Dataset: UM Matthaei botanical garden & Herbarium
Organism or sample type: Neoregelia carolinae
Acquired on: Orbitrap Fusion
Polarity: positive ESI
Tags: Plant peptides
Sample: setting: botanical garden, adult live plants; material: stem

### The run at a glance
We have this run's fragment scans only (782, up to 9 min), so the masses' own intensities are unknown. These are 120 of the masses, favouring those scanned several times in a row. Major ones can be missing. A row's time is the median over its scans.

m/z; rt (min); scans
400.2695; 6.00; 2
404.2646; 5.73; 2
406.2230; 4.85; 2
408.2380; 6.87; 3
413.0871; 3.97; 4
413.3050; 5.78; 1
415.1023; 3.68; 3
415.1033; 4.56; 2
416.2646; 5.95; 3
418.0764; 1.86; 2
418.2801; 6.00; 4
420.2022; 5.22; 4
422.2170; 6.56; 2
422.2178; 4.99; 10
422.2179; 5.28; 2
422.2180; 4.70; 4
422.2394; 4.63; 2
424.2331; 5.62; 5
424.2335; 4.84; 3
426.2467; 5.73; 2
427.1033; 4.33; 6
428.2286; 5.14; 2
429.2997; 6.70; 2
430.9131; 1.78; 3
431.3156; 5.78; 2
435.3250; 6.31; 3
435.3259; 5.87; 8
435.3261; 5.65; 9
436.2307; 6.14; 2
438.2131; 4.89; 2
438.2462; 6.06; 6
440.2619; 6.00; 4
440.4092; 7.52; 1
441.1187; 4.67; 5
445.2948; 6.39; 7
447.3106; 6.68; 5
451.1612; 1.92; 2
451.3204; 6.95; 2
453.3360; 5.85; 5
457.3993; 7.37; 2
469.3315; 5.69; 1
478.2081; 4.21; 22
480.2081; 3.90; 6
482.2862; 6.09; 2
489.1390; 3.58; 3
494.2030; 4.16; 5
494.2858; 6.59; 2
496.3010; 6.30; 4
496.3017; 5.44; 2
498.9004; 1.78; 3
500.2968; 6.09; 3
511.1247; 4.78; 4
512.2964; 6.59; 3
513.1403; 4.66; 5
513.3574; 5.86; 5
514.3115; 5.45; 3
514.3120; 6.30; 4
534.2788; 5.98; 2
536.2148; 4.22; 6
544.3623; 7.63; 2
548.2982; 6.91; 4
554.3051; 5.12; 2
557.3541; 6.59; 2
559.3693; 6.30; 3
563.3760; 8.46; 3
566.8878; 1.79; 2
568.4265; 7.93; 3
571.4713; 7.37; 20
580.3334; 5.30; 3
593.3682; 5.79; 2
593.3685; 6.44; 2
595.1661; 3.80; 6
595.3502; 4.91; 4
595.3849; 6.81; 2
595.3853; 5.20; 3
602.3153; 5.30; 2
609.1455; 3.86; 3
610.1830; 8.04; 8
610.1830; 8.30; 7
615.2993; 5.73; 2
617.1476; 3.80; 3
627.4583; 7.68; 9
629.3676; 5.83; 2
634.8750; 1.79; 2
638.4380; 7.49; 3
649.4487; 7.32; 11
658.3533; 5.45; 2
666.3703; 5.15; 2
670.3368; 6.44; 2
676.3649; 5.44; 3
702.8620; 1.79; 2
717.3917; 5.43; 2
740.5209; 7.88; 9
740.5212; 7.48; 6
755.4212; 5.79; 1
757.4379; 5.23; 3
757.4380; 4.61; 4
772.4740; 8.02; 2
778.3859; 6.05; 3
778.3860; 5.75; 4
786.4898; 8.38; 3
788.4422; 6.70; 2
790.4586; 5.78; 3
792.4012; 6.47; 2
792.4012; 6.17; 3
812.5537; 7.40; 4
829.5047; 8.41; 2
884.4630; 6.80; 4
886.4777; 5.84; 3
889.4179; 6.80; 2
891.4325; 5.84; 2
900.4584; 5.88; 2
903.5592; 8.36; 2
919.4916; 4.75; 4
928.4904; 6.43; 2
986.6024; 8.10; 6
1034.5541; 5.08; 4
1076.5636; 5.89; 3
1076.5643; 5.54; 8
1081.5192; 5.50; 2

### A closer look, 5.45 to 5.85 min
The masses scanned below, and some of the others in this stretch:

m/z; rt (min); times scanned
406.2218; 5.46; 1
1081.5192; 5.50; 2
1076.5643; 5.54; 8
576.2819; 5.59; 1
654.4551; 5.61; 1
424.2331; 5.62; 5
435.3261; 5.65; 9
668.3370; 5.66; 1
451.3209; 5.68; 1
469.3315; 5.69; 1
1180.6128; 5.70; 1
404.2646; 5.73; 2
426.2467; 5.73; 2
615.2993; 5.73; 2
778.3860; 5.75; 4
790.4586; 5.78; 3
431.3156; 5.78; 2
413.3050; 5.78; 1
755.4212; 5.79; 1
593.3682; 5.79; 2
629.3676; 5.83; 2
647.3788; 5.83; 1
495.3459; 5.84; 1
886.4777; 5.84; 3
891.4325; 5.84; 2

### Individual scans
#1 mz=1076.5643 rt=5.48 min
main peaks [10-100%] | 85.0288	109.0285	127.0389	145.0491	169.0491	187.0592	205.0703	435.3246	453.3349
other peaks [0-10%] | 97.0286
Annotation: C52H86NO22+; most likely C52H82O22 as [M+NH4]+. No structure assigned.
Annotated peaks:
- 453.3349 C30H45O3+
- 435.3246 C30H43O2+
- 205.0703 C8H13O6+
- 169.0491 C8H9O4+
- 145.0491 C6H9O4+
- 127.0389 C6H7O3+
- 109.0285 C6H5O2+
- 97.0286 C5H5O2+
- 85.0288 C4H5O2+

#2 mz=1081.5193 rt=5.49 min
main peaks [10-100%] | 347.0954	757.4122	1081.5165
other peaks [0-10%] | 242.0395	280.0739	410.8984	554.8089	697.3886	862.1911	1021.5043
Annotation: Elutes with scan 1, and the two masses fit one molecule, C52H82O22, as [M+NH4]+ there and [M+Na]+ here. That would make the ion C52H82NaO22+.
Annotated peaks:
- 1081.5165 C52H82NaO22+ precursor
- 757.4122 C40H62NaO12+
- 697.3886 C29H61O18+
- 347.0954 C12H20NaO10+
- 280.0739 C17H12O4+•

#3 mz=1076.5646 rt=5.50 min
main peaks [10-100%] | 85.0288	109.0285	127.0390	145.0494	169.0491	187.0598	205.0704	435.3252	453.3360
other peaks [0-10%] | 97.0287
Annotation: C52H86NO22+; most likely C52H82O22 as [M+NH4]+. No structure assigned.
Annotated peaks:
- 453.3360 C30H45O3+
- 435.3252 C30H43O2+
- 205.0704 C8H13O6+
- 187.0598 C8H11O5+
- 169.0491 C8H9O4+
- 145.0494 C6H9O4+
- 127.0390 C6H7O3+
- 109.0285 C6H5O2+
- 97.0287 C5H5O2+
- 85.0288 C4H5O2+

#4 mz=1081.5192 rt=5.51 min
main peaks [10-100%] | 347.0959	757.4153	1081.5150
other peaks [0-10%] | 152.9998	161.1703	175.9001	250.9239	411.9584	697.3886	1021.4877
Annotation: Comes out with scan 1, and the two masses fit one molecule, C52H82O22, as [M+NH4]+ there and [M+Na]+ here. That would make the ion C52H82NaO22+.

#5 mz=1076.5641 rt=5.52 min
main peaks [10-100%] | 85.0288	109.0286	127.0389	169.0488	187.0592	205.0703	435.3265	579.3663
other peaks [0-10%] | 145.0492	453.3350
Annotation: C52H86NO22+; most likely C52H82O22 as [M+NH4]+. No structure assigned.
Annotated peaks:
- 453.3350 C30H45O3+
- 435.3265 C30H43O2+
- 205.0703 C8H13O6+
- 169.0488 C8H9O4+
- 145.0492 C6H9O4+
- 127.0389 C6H7O3+
- 109.0286 C6H5O2+
- 85.0288 C4H5O2+

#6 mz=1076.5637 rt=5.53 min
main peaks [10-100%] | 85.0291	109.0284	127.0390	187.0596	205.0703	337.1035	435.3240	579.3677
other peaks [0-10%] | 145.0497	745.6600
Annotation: C52H86NO22+; most likely C52H82O22 as [M+NH4]+. No structure assigned.
Annotated peaks:
- 435.3240 C30H43O2+
- 205.0703 C8H13O6+
- 187.0596 C8H11O5+
- 145.0497 C6H9O4+
- 127.0390 C6H7O3+
- 109.0284 C6H5O2+
- 85.0291 C4H5O2+

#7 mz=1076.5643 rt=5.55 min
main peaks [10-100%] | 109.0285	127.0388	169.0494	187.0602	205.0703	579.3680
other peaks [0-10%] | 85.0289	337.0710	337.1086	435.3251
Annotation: C52H86NO22+; most likely C52H82O22 as [M+NH4]+. No structure assigned.
Annotated peaks:
- 435.3251 C30H43O2+
- 337.1086 C20H17O5+
- 337.0710 C19H13O6+
- 205.0703 C8H13O6+
- 187.0602 C8H11O5+
- 169.0494 C8H9O4+
- 127.0388 C6H7O3+
- 109.0285 C6H5O2+
- 85.0289 C4H5O2+

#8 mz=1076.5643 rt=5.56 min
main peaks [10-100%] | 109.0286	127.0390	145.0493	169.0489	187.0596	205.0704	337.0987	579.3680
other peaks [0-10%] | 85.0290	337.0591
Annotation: C52H86NO22+; most likely C52H82O22 as [M+NH4]+. No structure assigned.
Annotated peaks:
- 337.0987 C9H21O13+
- 205.0704 C8H13O6+
- 187.0596 C8H11O5+
- 169.0489 C8H9O4+
- 145.0493 C6H9O4+
- 127.0390 C6H7O3+
- 109.0286 C6H5O2+
- 85.0290 C4H5O2+

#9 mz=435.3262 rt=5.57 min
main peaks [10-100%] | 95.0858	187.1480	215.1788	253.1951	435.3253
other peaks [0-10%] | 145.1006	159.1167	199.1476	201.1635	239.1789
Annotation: The ion is C30H43O2+.
Annotated peaks:
- 435.3253 C30H43O2+ precursor
- 253.1951 C19H25+
- 239.1789 C18H23+
- 215.1788 C16H23+
- 201.1635 C15H21+
- 199.1476 C15H19+
- 187.1480 C14H19+
- 159.1167 C12H15+
- 145.1006 C11H13+
- 95.0858 C7H11+

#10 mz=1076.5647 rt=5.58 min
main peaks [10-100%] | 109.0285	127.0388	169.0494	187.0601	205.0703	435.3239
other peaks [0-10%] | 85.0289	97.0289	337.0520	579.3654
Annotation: C52H86NO22+; most likely C52H82O22 as [M+NH4]+. No structure assigned.
Annotated peaks:
- 435.3239 C30H43O2+
- 205.0703 C8H13O6+
- 187.0601 C8H11O5+
- 169.0494 C8H9O4+
- 127.0388 C6H7O3+
- 109.0285 C6H5O2+
- 97.0289 C5H5O2+
- 85.0289 C4H5O2+

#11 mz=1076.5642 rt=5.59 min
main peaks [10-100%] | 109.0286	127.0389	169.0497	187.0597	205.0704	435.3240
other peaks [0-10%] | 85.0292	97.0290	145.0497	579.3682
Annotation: C52H86NO22+; most likely C52H82O22 as [M+NH4]+. No structure assigned.
Annotated peaks:
- 435.3240 C30H43O2+
- 205.0704 C8H13O6+
- 187.0597 C8H11O5+
- 169.0497 C8H9O4+
- 145.0497 C6H9O4+
- 127.0389 C6H7O3+
- 109.0286 C6H5O2+
- 85.0292 C4H5O2+

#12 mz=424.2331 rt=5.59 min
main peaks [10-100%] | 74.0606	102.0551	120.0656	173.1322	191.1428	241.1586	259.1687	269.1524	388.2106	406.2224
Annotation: The ion is C22H34NO7+.
Annotated peaks:
- 406.2224 C22H32NO6+ loss of H2O
- 388.2106 C22H30NO5+ loss of 2 H2O
- 259.1687 C17H23O2+
- 241.1586 C17H21O+
- 191.1428 C13H19O+
- 173.1322 C13H17+
- 120.0656 C4H10NO3+
- 102.0551 C4H8NO2+
- 74.0606 C3H8NO+

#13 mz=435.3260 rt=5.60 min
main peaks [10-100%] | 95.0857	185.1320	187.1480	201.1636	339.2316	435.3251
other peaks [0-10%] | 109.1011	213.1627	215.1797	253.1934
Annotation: The ion is C30H43O2+.
Annotated peaks:
- 435.3251 C30H43O2+ precursor
- 339.2316 C23H31O2+ loss of C7H12
- 215.1797 C16H23+
- 201.1636 C15H21+
- 187.1480 C14H19+
- 185.1320 C14H17+
- 109.1011 C8H13+
- 95.0857 C7H11+

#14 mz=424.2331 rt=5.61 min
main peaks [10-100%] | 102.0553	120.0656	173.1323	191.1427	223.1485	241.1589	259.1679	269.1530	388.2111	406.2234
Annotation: The ion is C22H34NO7+.
Annotated peaks:
- 406.2234 C22H32NO6+ loss of H2O
- 388.2111 C22H30NO5+ loss of 2 H2O
- 241.1589 C17H21O+
- 223.1485 C17H19+
- 191.1427 C13H19O+
- 173.1323 C13H17+
- 120.0656 C4H10NO3+
- 102.0553 C4H8NO2+

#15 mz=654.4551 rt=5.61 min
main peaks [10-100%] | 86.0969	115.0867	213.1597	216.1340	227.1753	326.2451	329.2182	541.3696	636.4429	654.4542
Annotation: C32H60N7O7+; most likely C32H59N7O7 as [M+H]+. No structure assigned. Likely class: Carboxylic acids and derivatives.
Annotated peaks:
- 654.4542 C32H60N7O7+ precursor
- 636.4429 C32H58N7O6+ loss of H2O
- 541.3696 C26H49N6O6+
- 329.2182 C15H29N4O4+
- 326.2451 C17H32N3O3+
- 227.1753 C12H23N2O2+
- 216.1340 C9H18N3O3+
- 213.1597 C11H21N2O2+
- 115.0867 C5H11N2O+
- 86.0969 C5H12N+

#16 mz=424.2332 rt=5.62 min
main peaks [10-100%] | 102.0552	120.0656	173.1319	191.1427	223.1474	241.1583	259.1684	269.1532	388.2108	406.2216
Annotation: The ion is C22H34NO7+.
Annotated peaks:
- 406.2216 C22H32NO6+ loss of H2O
- 388.2108 C22H30NO5+ loss of 2 H2O
- 259.1684 C17H23O2+
- 241.1583 C17H21O+
- 223.1474 C17H19+
- 191.1427 C13H19O+
- 173.1319 C13H17+
- 120.0656 C4H10NO3+
- 102.0552 C4H8NO2+

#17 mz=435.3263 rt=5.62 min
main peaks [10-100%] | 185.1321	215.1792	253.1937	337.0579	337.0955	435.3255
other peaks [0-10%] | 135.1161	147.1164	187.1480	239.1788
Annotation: Tentative composition C30H43O2+.
Annotated peaks:
- 435.3255 C30H43O2+ precursor
- 239.1788 C18H23+
- 215.1792 C16H23+
- 187.1480 C14H19+
- 185.1321 C14H17+
- 147.1164 C11H15+
- 135.1161 C10H15+

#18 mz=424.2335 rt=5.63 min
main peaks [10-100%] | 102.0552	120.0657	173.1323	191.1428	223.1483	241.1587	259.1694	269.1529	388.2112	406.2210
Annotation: The ion is C22H34NO7+.
Annotated peaks:
- 406.2210 C22H32NO6+ loss of H2O
- 388.2112 C22H30NO5+ loss of 2 H2O
- 259.1694 C17H23O2+
- 241.1587 C17H21O+
- 223.1483 C17H19+
- 191.1428 C13H19O+
- 173.1323 C13H17+
- 120.0657 C4H10NO3+
- 102.0552 C4H8NO2+

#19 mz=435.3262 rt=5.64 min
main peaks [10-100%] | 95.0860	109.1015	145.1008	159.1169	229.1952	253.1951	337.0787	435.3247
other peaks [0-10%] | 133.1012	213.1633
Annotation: The ion is C30H43O2+.
Ranked candidates for C30H46O4 [M+H-2H2O]+:
- 15-hydroxy-ganoderic acid S, CC(=CCCC(C)C1CC(O)C2(C)C3=CCC4C(C)(CCC(O)C4(C)C)C3=CCC12C)C(=O)O (0.10)
- something else (0.90)
Annotated peaks:
- 435.3247 C30H43O2+ precursor
- 253.1951 C19H25+
- 229.1952 C17H25+
- 213.1633 C16H21+
- 159.1169 C12H15+
- 145.1008 C11H13+
- 133.1012 C10H13+
- 109.1015 C8H13+
- 95.0860 C7H11+

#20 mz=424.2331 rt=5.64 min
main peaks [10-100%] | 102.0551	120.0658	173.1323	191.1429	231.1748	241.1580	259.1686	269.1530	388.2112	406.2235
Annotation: The ion is C22H34NO7+.
Annotated peaks:
- 406.2235 C22H32NO6+ loss of H2O
- 388.2112 C22H30NO5+ loss of 2 H2O
- 259.1686 C17H23O2+
- 241.1580 C17H21O+
- 231.1748 C16H23O+
- 191.1429 C13H19O+
- 173.1323 C13H17+
- 120.0658 C4H10NO3+
- 102.0551 C4H8NO2+

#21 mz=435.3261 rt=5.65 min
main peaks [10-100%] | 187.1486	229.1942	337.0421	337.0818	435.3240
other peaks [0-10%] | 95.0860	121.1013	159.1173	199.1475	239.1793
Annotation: Tentative composition C30H43O2+.
Annotated peaks:
- 435.3240 C30H43O2+ precursor
- 239.1793 C18H23+
- 229.1942 C17H25+
- 199.1475 C15H19+
- 187.1486 C14H19+
- 159.1173 C12H15+
- 121.1013 C9H13+
- 95.0860 C7H11+

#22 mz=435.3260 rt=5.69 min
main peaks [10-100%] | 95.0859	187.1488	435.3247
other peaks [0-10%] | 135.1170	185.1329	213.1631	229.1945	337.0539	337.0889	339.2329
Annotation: The ion is C30H43O2+.
Annotated peaks:
- 435.3247 C30H43O2+ precursor
- 339.2329 C23H31O2+ loss of C7H12
- 229.1945 C17H25+
- 213.1631 C16H21+
- 187.1488 C14H19+
- 185.1329 C14H17+
- 135.1170 C10H15+
- 95.0859 C7H11+

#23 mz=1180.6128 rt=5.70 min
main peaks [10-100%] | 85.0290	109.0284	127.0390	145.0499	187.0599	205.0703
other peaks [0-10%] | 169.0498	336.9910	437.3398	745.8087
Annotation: C56H94NO25+; most likely C56H90O25 as [M+NH4]+. No structure assigned. Likely class: Prenol lipids.
Annotated peaks:
- 437.3398 C30H45O2+
- 205.0703 C8H13O6+
- 187.0599 C8H11O5+
- 169.0498 C8H9O4+
- 145.0499 C6H9O4+
- 127.0390 C6H7O3+
- 109.0284 C6H5O2+
- 85.0290 C4H5O2+

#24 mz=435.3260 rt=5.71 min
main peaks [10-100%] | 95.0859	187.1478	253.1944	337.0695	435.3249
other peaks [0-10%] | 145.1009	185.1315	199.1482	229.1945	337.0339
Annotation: The ion is C30H43O2+. Possibly formed in the source.
Annotated peaks:
- 435.3249 C30H43O2+ precursor
- 253.1944 C19H25+
- 229.1945 C17H25+
- 199.1482 C15H19+
- 187.1478 C14H19+
- 145.1009 C11H13+
- 95.0859 C7H11+

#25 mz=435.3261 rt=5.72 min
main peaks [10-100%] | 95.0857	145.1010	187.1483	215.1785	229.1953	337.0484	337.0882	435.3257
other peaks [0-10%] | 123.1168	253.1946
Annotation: The ion is C30H43O2+. Possibly formed in the source.
Annotated peaks:
- 435.3257 C30H43O2+ precursor
- 253.1946 C19H25+
- 229.1953 C17H25+
- 215.1785 C16H23+
- 187.1483 C14H19+
- 145.1010 C11H13+
- 123.1168 C9H15+
- 95.0857 C7H11+

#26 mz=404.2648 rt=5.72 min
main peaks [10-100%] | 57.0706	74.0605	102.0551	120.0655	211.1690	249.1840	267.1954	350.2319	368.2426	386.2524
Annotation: C20H38NO7+; most likely C20H37NO7 as [M+H]+. No structure assigned. Likely class: Carboxylic acids and derivatives.
Annotated peaks:
- 386.2524 C20H36NO6+ loss of H2O
- 368.2426 C20H34NO5+ loss of 2 H2O
- 350.2319 C20H32NO4+ loss of 3 H2O
- 267.1954 C16H27O3+
- 211.1690 C13H23O2+
- 120.0655 C4H10NO3+
- 102.0551 C4H8NO2+
- 74.0605 C3H8NO+
- 57.0706 C4H9+

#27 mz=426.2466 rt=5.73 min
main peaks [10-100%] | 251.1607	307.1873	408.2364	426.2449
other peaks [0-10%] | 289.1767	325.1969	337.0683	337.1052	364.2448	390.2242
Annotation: Appears at about the same time as scan 26, and together they fit one molecule, C20H37NO7, as [M+H]+ there and [M+Na]+ here. The ion is then C20H37NNaO7+.
Annotated peaks:
- 426.2449 C20H37NNaO7+ precursor
- 408.2364 C20H35NNaO6+ loss of H2O
- 307.1873 C16H28NaO4+
- 289.1767 C16H26NaO3+

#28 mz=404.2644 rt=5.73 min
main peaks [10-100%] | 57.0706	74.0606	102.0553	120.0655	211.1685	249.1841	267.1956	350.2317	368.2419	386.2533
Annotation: C20H38NO7+; most likely C20H37NO7 as [M+H]+. No structure assigned.
Annotated peaks:
- 386.2533 C20H36NO6+ loss of H2O
- 368.2419 C20H34NO5+ loss of 2 H2O
- 350.2317 C20H32NO4+ loss of 3 H2O
- 267.1956 C16H27O3+
- 211.1685 C13H23O2+
- 120.0655 C4H10NO3+
- 102.0553 C4H8NO2+
- 74.0606 C3H8NO+
- 57.0706 C4H9+

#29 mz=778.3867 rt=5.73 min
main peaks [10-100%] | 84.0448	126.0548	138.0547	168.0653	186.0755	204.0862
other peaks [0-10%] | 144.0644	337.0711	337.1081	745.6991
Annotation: Tentative composition C36H60NO17+.
Annotated peaks:
- 337.1081 C20H17O5+
- 337.0711 C19H13O6+
- 204.0862 C8H14NO5+
- 186.0755 C8H12NO4+
- 168.0653 C8H10NO3+
- 138.0547 C7H8NO2+
- 126.0548 C6H8NO2+
- 84.0448 C4H6NO+

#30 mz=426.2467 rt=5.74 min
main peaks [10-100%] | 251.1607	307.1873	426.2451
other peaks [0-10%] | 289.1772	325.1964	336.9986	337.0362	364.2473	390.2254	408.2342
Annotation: Appears at about the same time as scan 26, and the two masses fit one molecule, C20H37NO7, as [M+H]+ there and [M+Na]+ here. The ion is then C20H37NNaO7+.
Annotated peaks:
- 426.2451 C20H37NNaO7+ precursor
- 408.2342 C20H35NNaO6+ loss of H2O
- 364.2473 C19H35NNaO4+ loss of CH2O3
- 307.1873 C16H28NaO4+
- 289.1772 C16H26NaO3+
- 251.1607 C13H24NaO3+

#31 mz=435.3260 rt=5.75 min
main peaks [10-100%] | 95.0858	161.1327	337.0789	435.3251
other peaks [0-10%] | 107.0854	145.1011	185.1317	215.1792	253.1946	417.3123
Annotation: The ion is C30H43O2+. Possibly formed in the source.
Annotated peaks:
- 435.3251 C30H43O2+ precursor
- 253.1946 C19H25+
- 215.1792 C16H23+
- 185.1317 C14H17+
- 161.1327 C12H17+
- 145.1011 C11H13+
- 107.0854 C8H11+
- 95.0858 C7H11+

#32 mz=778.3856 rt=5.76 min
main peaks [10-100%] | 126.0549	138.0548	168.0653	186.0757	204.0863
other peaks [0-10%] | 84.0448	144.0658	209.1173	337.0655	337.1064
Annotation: Tentative composition C36H60NO17+.
Annotated peaks:
- 204.0863 C8H14NO5+
- 186.0757 C8H12NO4+
- 168.0653 C8H10NO3+
- 144.0658 C6H10NO3+
- 138.0548 C7H8NO2+
- 126.0549 C6H8NO2+
- 84.0448 C4H6NO+

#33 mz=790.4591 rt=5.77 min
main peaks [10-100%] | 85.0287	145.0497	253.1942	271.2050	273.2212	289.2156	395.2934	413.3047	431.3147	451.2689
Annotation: C39H68NO15+; most likely C39H64O15 as [M+NH4]+. No structure assigned. Likely class: Steroids and steroid derivatives.
Annotated peaks:
- 451.2689 C25H39O7+
- 431.3147 C27H43O4+
- 413.3047 C27H41O3+
- 395.2934 C27H39O2+
- 289.2156 C19H29O2+
- 273.2212 C19H29O+
- 271.2050 C19H27O+
- 253.1942 C19H25+
- 145.0497 C6H9O4+
- 85.0287 C4H5O2+

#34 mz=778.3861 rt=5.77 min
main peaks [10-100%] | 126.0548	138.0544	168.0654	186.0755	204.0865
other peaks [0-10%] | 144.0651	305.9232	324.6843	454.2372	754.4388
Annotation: Tentative composition C36H60NO17+.
Annotated peaks:
- 204.0865 C8H14NO5+
- 186.0755 C8H12NO4+
- 168.0654 C8H10NO3+
- 144.0651 C6H10NO3+
- 138.0544 C7H8NO2+
- 126.0548 C6H8NO2+

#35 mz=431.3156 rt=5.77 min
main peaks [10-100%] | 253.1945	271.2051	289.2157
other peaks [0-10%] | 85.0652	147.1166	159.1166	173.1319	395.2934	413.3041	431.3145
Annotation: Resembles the [M+H]+ spectrum of Chlorogenin (CC1CCC2(OC1)OC1CC3C4CC(O)C5CC(O)CCC5(C)C4CCC3(C)C1C2C, m/z 433.3312); the precursor differs by -H2. Ion C27H43O4+, neutral C27H42O4. The link is tentative.
Annotated peaks:
- 431.3145 C27H43O4+ precursor
- 413.3041 C27H41O3+ loss of H2O
- 395.2934 C27H39O2+ loss of 2 H2O
- 289.2157 C19H29O2+
- 271.2051 C19H27O+
- 253.1945 C19H25+
- 159.1166 C12H15+

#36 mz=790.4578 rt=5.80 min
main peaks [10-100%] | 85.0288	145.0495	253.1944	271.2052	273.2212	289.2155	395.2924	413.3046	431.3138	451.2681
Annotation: C39H68NO15+; most likely C39H64O15 as [M+NH4]+. No structure assigned. Likely class: Steroids and steroid derivatives.
Annotated peaks:
- 451.2681 C25H39O7+
- 431.3138 C27H43O4+
- 413.3046 C27H41O3+
- 289.2155 C19H29O2+
- 273.2212 C19H29O+
- 271.2052 C19H27O+
- 253.1944 C19H25+
- 145.0495 C6H9O4+
- 85.0288 C4H5O2+

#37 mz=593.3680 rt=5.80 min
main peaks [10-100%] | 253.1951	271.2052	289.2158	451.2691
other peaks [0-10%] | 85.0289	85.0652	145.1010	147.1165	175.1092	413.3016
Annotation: C33H53O9+; most likely C33H52O9 as [M+H]+. No structure assigned. Likely class: Steroids and steroid derivatives.
Annotated peaks:
- 451.2691 C25H39O7+
- 289.2158 C19H29O2+
- 271.2052 C19H27O+
- 253.1951 C19H25+
- 85.0652 C5H9O+

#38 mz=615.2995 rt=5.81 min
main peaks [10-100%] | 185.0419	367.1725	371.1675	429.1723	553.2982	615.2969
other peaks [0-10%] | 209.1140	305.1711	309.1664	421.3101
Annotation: Formula candidates: C28H48NaO13+, score 0.61. Top candidate: [M+Na]+ of C28H48O13. Under C28H48NaO13+: fragments: 553.2982 C27H46NaO10+, 429.1723 C18H30NaO10+, 371.1675 C16H28NaO8+, 367.1725 C17H28NaO7+, 309.1664 C15H26NaO5+, 305.1711 C16H26NaO4+, 209.1140 C10H18NaO3+, 185.0419 C6H10NaO5+. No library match.

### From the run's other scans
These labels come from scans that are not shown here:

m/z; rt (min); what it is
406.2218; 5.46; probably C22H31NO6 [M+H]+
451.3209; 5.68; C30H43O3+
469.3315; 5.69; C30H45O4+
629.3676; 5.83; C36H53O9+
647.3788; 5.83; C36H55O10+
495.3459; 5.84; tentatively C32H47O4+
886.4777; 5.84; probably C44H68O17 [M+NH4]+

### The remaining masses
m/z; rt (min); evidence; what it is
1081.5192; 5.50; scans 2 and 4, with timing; probably [M+Na]+ of the molecule that gives 1076.5643 (C52H82O22)
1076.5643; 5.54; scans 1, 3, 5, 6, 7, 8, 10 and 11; probably C52H82O22 [M+NH4]+
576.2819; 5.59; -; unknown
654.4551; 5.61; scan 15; probably C32H59N7O7 [M+H]+
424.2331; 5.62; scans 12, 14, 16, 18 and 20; C22H34NO7+
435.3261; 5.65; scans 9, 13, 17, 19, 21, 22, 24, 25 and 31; C30H43O2+
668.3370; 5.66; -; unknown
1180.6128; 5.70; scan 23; probably C56H90O25 [M+NH4]+
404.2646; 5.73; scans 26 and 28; probably C20H37NO7 [M+H]+
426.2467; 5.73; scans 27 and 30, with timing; probably [M+Na]+ of the molecule that gives 404.2646 (C20H37NO7)
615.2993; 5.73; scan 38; unknown
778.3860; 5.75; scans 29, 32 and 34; tentatively C36H60NO17+
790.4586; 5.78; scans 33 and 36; probably C39H64O15 [M+NH4]+
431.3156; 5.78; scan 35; probably C27H42O4 [M+H]+
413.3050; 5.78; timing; probably [M+H-H2O]+ of the molecule that gives 431.3156 (C27H42O4)
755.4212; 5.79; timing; probably [M+H-H2O]+ of the molecule that gives 790.4586 (C39H64O15)
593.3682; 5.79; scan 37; probably C33H52O9 [M+H]+
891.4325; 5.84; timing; probably [M+Na]+ of the molecule that gives 886.4777 (C44H68O17)

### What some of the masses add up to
- At 5.54 min, 2 masses probably come from one molecule, C52H82O22: 1076.5643 [M+NH4]+ and 1081.5192 [M+Na]+.
- At 5.73 min, 2 masses probably come from one molecule, C20H37NO7: 404.2646 [M+H]+ and 426.2467 [M+Na]+.
- At 5.78 min, 2 masses probably come from one molecule, C39H64O15: 790.4586 [M+NH4]+ and 755.4212 [M+H-H2O]+.
- At 5.78 min, 2 masses probably come from one molecule, C27H42O4: 431.3156 [M+H]+ and 413.3050 [M+H-H2O]+.
- At 5.84 min, 2 masses probably come from one molecule, C44H68O17: 886.4777 [M+NH4]+ and 891.4325 [M+Na]+.